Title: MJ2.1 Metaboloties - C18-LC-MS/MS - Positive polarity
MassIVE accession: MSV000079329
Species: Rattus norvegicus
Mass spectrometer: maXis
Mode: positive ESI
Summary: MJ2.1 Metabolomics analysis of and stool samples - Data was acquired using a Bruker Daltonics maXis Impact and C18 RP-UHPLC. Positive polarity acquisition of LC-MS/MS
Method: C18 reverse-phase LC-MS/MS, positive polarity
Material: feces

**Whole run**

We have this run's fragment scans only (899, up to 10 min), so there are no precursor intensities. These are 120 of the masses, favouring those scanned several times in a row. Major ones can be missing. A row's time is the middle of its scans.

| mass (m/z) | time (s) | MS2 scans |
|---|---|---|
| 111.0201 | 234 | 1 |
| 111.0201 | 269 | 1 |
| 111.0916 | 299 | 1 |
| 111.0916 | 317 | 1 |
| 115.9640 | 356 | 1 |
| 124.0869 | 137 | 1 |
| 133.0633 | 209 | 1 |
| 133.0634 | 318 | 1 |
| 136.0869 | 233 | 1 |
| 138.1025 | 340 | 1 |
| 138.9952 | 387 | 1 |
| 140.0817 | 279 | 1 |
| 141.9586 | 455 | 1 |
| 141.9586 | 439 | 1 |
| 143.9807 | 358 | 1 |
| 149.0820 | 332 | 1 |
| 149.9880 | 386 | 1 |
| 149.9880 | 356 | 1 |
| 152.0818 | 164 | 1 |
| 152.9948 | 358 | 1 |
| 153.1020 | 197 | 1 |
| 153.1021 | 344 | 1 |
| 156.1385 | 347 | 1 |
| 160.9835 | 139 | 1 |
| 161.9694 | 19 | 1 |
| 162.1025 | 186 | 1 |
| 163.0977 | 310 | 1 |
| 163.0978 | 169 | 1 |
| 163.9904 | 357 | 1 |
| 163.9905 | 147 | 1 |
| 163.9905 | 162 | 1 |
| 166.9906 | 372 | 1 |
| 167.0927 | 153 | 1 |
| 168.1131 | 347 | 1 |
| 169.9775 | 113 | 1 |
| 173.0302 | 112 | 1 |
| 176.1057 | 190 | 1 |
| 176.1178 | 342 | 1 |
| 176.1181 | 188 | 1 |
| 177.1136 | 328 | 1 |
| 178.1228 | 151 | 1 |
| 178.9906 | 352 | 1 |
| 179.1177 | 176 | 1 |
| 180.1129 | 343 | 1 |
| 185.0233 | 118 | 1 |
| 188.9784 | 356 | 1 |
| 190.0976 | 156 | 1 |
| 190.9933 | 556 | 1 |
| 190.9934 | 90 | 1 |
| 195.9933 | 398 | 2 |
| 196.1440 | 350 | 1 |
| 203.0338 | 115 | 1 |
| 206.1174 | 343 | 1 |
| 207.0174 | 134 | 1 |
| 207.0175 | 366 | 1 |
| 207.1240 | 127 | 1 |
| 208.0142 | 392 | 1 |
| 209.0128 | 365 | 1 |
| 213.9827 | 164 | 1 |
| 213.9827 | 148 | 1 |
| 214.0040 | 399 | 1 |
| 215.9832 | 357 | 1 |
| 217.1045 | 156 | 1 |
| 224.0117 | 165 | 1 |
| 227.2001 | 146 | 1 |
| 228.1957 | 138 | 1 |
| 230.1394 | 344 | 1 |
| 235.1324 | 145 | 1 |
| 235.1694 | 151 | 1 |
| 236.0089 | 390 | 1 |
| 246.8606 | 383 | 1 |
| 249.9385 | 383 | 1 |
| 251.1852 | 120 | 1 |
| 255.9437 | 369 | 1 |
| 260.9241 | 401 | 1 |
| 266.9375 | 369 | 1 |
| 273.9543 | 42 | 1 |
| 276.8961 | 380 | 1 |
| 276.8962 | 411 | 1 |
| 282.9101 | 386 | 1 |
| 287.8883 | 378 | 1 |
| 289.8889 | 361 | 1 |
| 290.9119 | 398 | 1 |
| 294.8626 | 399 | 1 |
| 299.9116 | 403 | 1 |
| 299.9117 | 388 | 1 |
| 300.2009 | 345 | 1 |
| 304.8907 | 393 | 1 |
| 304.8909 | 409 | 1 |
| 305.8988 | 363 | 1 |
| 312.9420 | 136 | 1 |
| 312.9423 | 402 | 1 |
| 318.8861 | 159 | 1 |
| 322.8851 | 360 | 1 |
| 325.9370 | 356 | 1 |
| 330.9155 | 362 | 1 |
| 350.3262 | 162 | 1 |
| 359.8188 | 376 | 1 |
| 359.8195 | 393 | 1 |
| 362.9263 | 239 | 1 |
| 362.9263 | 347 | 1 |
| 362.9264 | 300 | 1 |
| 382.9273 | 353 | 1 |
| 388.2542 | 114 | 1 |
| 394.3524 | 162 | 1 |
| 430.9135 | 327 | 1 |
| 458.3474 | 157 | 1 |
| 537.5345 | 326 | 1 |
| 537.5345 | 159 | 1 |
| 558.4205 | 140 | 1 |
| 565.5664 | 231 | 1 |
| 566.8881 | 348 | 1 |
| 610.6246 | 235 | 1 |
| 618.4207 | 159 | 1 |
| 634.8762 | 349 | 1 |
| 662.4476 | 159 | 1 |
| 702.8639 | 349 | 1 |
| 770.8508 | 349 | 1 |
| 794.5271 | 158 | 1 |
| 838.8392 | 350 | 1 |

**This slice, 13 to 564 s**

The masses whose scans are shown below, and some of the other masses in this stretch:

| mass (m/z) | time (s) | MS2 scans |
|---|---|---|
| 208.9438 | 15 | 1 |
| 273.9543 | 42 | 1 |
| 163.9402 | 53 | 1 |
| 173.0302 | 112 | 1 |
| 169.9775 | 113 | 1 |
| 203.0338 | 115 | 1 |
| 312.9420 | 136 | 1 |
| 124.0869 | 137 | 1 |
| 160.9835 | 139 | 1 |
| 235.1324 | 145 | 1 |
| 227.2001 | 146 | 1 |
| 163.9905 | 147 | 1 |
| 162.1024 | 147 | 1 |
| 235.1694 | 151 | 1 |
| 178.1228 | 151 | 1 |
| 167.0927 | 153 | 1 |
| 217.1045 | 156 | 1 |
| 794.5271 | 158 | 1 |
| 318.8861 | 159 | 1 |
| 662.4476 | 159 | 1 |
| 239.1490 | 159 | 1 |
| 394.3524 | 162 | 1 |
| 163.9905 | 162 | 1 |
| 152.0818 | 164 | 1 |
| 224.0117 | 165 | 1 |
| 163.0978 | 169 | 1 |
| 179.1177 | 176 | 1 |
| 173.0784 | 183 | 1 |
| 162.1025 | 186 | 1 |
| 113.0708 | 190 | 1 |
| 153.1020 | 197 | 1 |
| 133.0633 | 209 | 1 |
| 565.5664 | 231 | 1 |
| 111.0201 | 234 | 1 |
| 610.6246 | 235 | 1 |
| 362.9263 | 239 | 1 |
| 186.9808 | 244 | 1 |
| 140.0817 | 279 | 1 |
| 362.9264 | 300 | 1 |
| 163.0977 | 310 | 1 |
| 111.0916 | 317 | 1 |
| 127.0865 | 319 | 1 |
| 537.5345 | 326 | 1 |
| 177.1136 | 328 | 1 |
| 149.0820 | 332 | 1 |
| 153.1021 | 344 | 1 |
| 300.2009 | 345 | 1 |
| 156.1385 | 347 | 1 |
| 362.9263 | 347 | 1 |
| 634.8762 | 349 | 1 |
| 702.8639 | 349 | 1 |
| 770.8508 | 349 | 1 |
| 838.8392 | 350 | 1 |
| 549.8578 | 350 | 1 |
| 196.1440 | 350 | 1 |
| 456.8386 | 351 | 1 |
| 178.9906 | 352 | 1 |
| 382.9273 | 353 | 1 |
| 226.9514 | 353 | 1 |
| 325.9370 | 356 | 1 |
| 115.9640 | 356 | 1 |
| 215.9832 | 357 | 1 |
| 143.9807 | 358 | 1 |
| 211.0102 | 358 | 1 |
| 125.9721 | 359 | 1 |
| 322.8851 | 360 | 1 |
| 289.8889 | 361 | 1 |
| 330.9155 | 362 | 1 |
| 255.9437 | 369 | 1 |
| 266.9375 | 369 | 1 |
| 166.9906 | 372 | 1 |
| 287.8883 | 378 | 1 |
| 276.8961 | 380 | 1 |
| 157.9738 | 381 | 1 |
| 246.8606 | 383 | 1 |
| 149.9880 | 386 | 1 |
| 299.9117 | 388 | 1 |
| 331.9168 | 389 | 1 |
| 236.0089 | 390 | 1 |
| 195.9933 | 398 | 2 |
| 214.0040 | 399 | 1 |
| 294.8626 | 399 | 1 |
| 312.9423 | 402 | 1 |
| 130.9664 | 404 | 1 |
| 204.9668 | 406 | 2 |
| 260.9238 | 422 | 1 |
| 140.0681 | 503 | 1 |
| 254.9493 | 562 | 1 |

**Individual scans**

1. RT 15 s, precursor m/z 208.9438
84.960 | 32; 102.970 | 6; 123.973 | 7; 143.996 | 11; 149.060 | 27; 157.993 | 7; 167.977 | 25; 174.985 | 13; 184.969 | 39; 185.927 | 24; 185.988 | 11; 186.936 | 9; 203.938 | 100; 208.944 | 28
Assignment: Likely inorganic or metal-containing ion. (p = 0.80)

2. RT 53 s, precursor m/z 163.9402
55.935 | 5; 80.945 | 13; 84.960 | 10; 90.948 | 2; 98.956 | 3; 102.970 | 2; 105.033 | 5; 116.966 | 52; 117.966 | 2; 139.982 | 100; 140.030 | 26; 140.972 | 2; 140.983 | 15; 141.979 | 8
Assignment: Likely inorganic or metal-containing ion. (p = 0.80)

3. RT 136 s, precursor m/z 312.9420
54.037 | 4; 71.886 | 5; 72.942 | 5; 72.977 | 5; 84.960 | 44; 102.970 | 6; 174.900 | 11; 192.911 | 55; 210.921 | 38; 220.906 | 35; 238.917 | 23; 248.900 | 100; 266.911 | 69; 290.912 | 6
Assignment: Likely inorganic or metal-containing ion. (p = 0.80)

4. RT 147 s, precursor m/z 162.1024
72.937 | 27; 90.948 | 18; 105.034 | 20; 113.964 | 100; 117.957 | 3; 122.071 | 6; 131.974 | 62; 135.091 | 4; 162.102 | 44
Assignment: Tentative composition C9H12N3+. This spectrum alone may not be enough to confirm it. Some main peaks are unassigned, so the spectrum may be mixed.

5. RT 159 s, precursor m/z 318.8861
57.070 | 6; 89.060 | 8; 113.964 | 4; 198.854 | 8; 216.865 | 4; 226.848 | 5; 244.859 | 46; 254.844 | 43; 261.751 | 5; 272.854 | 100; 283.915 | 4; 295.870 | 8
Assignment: Likely inorganic or metal-containing ion. (p = 0.80)

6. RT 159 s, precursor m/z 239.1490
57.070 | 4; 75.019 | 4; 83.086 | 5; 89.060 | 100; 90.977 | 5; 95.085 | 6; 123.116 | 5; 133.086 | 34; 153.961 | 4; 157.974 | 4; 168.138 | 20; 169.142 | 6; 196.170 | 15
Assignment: Tentatively pentaethylene glycol, OCCOCCOCCOCCOCCO (C10H22O6, [M+H]+). (p = 0.70).
Ranked candidates for C10H22O6 [M+H]+: pentaethylene glycol, OCCOCCOCCOCCOCCO: 0.70; something else: 0.30
Assigned peaks: 83.086 C6H11+; 89.060 C4H9O2+; 95.085 C7H11+; 123.116 C9H15+; 133.086 C6H13O3+

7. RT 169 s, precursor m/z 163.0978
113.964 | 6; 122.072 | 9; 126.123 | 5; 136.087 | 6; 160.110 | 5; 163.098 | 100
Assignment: The ion is C8H11N4+.

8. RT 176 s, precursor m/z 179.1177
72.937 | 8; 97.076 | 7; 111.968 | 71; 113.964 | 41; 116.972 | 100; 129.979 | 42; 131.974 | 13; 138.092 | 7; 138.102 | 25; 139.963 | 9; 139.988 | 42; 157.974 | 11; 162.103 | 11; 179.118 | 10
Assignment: No formula scored well. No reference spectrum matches.

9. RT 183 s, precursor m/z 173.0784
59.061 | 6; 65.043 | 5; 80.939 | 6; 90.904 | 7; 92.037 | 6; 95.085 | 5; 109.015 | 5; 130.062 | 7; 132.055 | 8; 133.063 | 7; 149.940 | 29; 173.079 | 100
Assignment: No formula scored well. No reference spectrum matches.

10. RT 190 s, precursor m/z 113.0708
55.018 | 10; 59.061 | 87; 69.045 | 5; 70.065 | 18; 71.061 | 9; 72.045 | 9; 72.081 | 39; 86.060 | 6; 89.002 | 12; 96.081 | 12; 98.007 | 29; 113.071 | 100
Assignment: C5H9N2O+; most likely C5H8N2O as [M+H]+. No structure assigned. (p = 0.74).
Assigned peaks: 55.018 C3H3O+ (C2H6N2 lost); 59.061 C2H7N2+ (C3H2O lost); 69.045 C3H5N2+ (C2H4O lost); 70.065 C4H8N+ (HNCO lost); 71.061 C3H7N2+ (C2H2O lost); 72.045 C3H6NO+ (C2H3N lost); 86.060 C4H8NO+ (HCN lost); 113.071 precursor

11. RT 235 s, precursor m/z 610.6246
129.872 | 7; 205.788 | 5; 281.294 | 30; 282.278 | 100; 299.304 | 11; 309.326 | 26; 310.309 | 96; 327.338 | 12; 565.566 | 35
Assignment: Neutral losses: C2H7N to 565.566. Formula candidates: C38H80N3O2+, score 0.81. The first would be C38H79N3O2 as [M+H]+. Assuming C38H80N3O2+: fragment formulas: 565.566 C36H73N2O2+, 327.338 C20H43N2O+, 310.309 C20H40NO+, 309.326 C20H41N2+, 282.278 C18H36NO+, 281.294 C18H37N2+. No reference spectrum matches.

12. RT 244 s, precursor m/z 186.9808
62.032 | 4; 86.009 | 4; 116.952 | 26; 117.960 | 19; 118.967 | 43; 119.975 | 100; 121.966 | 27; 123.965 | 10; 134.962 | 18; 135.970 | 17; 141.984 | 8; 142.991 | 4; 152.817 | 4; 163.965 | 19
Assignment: Likely inorganic or metal-containing ion. (p = 0.80)

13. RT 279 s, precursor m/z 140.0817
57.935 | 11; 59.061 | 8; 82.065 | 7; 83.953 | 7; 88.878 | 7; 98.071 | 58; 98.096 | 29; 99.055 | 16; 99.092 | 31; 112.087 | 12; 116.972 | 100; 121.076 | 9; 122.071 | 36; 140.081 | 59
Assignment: C6H10N3O+; most likely C6H9N3O as [M+H]+. No structure assigned.

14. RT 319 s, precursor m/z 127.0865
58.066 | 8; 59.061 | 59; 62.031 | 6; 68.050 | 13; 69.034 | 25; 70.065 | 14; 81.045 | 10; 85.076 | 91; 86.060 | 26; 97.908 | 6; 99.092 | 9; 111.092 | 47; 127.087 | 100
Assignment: C6H11N2O+; most likely C6H10N2O as [M+H]+. No structure assigned. (p = 0.88).
Ranked candidates for C6H10N2O [M+H]+: 2,4-dimethyl-4,5-dihydro-1H-pyrimidin-6-one, CC1=NC(C)CC(=O)N1: 0.16; 2,5-dimethyl-4,5-dihydro-1H-pyrimidin-6-one, CC1=NCC(C)C(=O)N1: 0.07; something else: 0.77
Assigned peaks: 58.066 C3H8N+ (C3H3NO lost); 59.061 C2H7N2+ (C4H4O lost); 68.050 C4H6N+ (C2H5NO lost); 69.034 C4H5O+ (C2H6N2 lost); 70.065 C4H8N+ (C2H3NO lost); 81.045 C4H5N2+ (C2H6O lost); 85.076 C4H9N2+ (C2H2O lost); 86.060 C4H8NO+ (C2H3N lost); 99.092 C5H11N2+ (CO lost); 127.087 precursor

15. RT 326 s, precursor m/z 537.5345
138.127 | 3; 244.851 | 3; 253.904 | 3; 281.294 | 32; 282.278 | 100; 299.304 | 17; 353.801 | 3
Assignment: [M+H]+ of C34H68N2O2; a weak lead is N-[2-(hexadecanoylamino)ethyl]hexadecanamide, CCCCCCCCCCCCCCCC(=O)NCCNC(=O)CCCCCCCCCCCCCCC or something close to it. (p = 0.51).
Ranked candidates for C34H68N2O2 [M+H]+: N-[2-(hexadecanoylamino)ethyl]hexadecanamide, CCCCCCCCCCCCCCCC(=O)NCCNC(=O)CCCCCCCCCCCCCCC: 0.42; 2-hexyl-N-[2-(2-hexyldecanoylamino)ethyl]decanamide, CCCCCCCCC(CCCCCC)C(=O)NCCNC(=O)C(CCCCCC)CCCCCCCC: 0.04; something else: 0.54
Assigned peaks: 282.278 C18H36NO+; 299.304 C18H39N2O+

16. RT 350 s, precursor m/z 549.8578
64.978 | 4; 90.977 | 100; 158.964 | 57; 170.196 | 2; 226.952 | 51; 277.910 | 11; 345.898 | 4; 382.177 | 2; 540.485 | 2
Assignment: Likely inorganic or metal-containing ion. (p = 0.80)

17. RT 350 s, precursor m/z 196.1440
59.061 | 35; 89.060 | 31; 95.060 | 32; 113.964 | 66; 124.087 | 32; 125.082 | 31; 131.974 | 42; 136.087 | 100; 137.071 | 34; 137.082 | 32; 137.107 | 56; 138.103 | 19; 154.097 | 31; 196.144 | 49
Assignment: Tentative composition C10H18N3O+. (p = 0.81).
Assigned peaks: 59.061 C2H7N2+; 95.060 C5H7N2+; 124.087 C6H10N3+ (C4H8O lost); 136.087 C7H10N3+ (C3H8O lost); 137.071 C7H9N2O+ (C3H9N lost); 137.107 C8H13N2+ (C2H5NO lost); 138.103 C7H12N3+ (C3H6O lost); 154.097 C7H12N3O+ (C3H6 lost); 196.144 precursor

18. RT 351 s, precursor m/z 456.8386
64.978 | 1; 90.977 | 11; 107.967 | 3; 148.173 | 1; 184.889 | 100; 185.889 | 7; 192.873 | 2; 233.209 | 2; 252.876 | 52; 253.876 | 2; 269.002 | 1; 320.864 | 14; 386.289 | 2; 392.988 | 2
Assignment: Likely inorganic or metal-containing ion. (p = 0.80)

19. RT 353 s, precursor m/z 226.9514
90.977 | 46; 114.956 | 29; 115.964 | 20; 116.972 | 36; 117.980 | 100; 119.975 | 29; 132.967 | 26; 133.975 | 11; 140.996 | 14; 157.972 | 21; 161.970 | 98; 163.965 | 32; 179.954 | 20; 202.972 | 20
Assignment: Likely salt cluster ion. (p = 0.80)

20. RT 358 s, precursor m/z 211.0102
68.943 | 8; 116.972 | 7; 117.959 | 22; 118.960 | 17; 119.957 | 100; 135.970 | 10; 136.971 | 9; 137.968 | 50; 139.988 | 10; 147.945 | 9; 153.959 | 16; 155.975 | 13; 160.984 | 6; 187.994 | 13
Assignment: Likely inorganic or metal-containing ion. (p = 0.80)

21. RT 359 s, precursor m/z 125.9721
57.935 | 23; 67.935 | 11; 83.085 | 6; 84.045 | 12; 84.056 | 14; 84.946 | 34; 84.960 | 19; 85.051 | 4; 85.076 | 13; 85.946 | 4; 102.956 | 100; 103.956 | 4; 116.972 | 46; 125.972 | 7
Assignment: Likely inorganic or metal-containing ion. (p = 0.80)

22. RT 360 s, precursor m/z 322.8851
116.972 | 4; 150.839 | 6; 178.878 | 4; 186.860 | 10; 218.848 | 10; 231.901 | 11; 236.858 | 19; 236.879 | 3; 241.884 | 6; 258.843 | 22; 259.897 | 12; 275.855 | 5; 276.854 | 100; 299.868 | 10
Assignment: Likely inorganic or metal-containing ion. (p = 0.80)

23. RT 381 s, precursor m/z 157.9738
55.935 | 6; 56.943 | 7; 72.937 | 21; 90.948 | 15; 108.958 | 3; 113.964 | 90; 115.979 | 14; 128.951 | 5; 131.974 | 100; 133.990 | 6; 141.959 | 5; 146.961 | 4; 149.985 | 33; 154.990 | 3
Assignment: Likely inorganic or metal-containing ion. (p = 0.80)

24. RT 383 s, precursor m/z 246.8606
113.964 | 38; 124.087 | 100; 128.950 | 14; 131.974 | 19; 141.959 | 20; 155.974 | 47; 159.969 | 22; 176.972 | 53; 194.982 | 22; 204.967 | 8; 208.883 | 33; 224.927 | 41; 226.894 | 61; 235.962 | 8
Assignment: Likely inorganic or metal-containing ion. (p = 0.80)

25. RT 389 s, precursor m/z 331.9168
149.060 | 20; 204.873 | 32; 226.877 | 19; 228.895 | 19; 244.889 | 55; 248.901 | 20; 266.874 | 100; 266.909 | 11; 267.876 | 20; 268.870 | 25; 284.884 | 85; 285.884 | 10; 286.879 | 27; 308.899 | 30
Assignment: Likely inorganic or metal-containing ion. (p = 0.80)

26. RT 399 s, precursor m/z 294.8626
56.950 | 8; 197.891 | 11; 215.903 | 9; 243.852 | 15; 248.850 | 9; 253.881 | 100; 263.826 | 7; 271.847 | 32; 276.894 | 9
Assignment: Likely inorganic or metal-containing ion. (p = 0.80)

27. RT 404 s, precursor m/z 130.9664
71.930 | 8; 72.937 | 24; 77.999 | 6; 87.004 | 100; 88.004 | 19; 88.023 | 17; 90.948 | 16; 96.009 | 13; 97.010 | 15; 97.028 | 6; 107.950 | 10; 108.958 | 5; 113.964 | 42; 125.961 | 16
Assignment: Reads as iron adduct ion (FeC2H5NO2+). (p = 0.97)

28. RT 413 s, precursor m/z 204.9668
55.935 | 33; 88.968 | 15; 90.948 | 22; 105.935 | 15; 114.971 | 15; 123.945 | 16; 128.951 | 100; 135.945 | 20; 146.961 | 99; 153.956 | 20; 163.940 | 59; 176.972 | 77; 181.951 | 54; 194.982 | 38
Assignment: Likely inorganic or metal-containing ion. (p = 0.80)

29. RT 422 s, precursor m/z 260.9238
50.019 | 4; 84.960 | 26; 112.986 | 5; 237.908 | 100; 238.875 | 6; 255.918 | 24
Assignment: Likely inorganic or metal-containing ion. (p = 0.80)

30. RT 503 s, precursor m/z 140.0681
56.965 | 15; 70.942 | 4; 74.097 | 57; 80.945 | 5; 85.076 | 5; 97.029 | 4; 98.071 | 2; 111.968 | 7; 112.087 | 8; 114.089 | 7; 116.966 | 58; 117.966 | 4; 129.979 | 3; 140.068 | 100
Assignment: No formula scored well. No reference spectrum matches.

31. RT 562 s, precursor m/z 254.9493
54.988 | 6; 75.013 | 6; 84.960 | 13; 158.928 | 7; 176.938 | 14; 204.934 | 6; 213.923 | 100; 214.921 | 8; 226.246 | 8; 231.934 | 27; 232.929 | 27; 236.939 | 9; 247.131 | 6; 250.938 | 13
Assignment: Likely inorganic or metal-containing ion. (p = 0.80)

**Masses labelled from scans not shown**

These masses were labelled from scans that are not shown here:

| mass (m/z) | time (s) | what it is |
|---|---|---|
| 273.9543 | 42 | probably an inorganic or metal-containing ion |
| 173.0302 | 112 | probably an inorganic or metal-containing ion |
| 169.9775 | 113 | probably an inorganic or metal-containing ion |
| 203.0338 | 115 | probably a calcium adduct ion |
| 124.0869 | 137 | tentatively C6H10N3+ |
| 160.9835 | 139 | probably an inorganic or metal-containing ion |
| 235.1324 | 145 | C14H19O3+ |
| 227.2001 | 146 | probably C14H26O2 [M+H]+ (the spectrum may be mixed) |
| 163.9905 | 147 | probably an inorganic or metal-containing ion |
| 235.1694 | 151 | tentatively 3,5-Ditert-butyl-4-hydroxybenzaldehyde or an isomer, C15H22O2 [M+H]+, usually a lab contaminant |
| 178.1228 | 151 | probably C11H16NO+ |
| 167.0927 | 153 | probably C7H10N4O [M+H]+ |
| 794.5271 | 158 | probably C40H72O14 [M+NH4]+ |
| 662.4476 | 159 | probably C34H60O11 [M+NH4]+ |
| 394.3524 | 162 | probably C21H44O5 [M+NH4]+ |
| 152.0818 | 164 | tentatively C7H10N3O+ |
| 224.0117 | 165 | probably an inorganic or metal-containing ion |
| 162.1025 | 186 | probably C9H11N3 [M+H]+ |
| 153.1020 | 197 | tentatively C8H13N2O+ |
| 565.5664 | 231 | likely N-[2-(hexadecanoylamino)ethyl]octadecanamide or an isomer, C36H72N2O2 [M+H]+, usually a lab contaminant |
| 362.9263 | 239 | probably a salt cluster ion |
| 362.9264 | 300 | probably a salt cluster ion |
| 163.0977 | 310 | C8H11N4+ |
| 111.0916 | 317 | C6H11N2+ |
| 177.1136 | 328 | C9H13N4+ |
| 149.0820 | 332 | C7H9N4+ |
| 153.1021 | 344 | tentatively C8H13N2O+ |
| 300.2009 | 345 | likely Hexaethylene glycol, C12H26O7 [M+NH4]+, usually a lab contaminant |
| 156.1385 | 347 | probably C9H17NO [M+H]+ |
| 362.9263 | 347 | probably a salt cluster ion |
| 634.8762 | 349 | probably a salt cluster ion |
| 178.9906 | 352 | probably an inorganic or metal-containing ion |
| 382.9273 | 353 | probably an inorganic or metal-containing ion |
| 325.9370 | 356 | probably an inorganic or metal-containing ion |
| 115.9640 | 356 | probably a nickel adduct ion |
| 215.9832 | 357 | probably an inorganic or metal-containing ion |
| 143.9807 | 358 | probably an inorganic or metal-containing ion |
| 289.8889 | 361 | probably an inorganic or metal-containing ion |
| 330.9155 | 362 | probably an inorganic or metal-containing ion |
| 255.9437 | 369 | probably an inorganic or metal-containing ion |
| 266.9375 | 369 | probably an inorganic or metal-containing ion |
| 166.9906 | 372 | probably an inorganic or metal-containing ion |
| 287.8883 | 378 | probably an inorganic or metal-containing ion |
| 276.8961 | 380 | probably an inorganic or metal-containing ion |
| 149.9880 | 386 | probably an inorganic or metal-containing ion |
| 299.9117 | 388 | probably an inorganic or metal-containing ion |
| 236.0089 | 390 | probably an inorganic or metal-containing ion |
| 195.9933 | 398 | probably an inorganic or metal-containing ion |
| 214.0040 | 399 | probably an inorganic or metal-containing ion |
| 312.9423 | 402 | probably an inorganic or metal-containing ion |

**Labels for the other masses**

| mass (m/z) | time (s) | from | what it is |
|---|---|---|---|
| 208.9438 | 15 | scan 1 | probably an inorganic or metal-containing ion |
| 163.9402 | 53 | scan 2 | probably an inorganic or metal-containing ion |
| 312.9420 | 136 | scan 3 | probably an inorganic or metal-containing ion |
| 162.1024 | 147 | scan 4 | tentatively C9H12N3+ (the spectrum may be mixed) |
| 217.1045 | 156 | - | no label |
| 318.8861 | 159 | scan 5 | probably an inorganic or metal-containing ion |
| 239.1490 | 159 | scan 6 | tentatively pentaethylene glycol, C10H22O6 [M+H]+, usually a lab contaminant |
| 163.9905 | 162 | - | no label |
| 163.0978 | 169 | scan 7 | probably C8H11N4+ |
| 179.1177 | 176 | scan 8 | no label |
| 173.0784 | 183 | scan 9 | no label |
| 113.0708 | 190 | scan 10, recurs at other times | probably C5H8N2O [M+H]+ (perhaps background, or a peak's tail) |
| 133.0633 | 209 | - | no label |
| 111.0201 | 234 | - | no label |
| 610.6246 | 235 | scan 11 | no label |
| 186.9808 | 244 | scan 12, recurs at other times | probably an inorganic or metal-containing ion (perhaps background, or a peak's tail) |
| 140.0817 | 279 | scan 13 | probably C6H9N3O [M+H]+ |
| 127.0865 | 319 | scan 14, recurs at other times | probably C6H10N2O [M+H]+ (perhaps background, or a peak's tail) |
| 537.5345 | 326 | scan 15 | tentatively N-[2-(hexadecanoylamino)ethyl]hexadecanamide or an isomer, C34H68N2O2 [M+H]+, usually a lab contaminant |
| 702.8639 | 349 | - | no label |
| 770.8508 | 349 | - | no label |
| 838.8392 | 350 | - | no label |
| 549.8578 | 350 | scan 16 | probably an inorganic or metal-containing ion |
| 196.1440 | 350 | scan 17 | tentatively C10H18N3O+ |
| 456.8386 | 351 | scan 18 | probably an inorganic or metal-containing ion |
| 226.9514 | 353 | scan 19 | probably a salt cluster ion |
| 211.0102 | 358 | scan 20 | probably an inorganic or metal-containing ion |
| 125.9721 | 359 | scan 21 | probably an inorganic or metal-containing ion |
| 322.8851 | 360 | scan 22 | probably an inorganic or metal-containing ion |
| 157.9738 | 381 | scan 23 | probably an inorganic or metal-containing ion |
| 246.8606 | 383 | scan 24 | probably an inorganic or metal-containing ion |
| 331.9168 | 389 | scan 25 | probably an inorganic or metal-containing ion |
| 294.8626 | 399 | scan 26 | probably an inorganic or metal-containing ion |
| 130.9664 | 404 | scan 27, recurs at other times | probably an iron adduct ion (perhaps background, or a peak's tail) |
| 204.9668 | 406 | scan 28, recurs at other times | probably an inorganic or metal-containing ion (perhaps background, or a peak's tail) |
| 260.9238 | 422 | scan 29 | probably an inorganic or metal-containing ion |
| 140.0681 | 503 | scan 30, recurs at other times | no label (perhaps background, or a peak's tail) |
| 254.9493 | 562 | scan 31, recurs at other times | probably an inorganic or metal-containing ion (perhaps background, or a peak's tail) |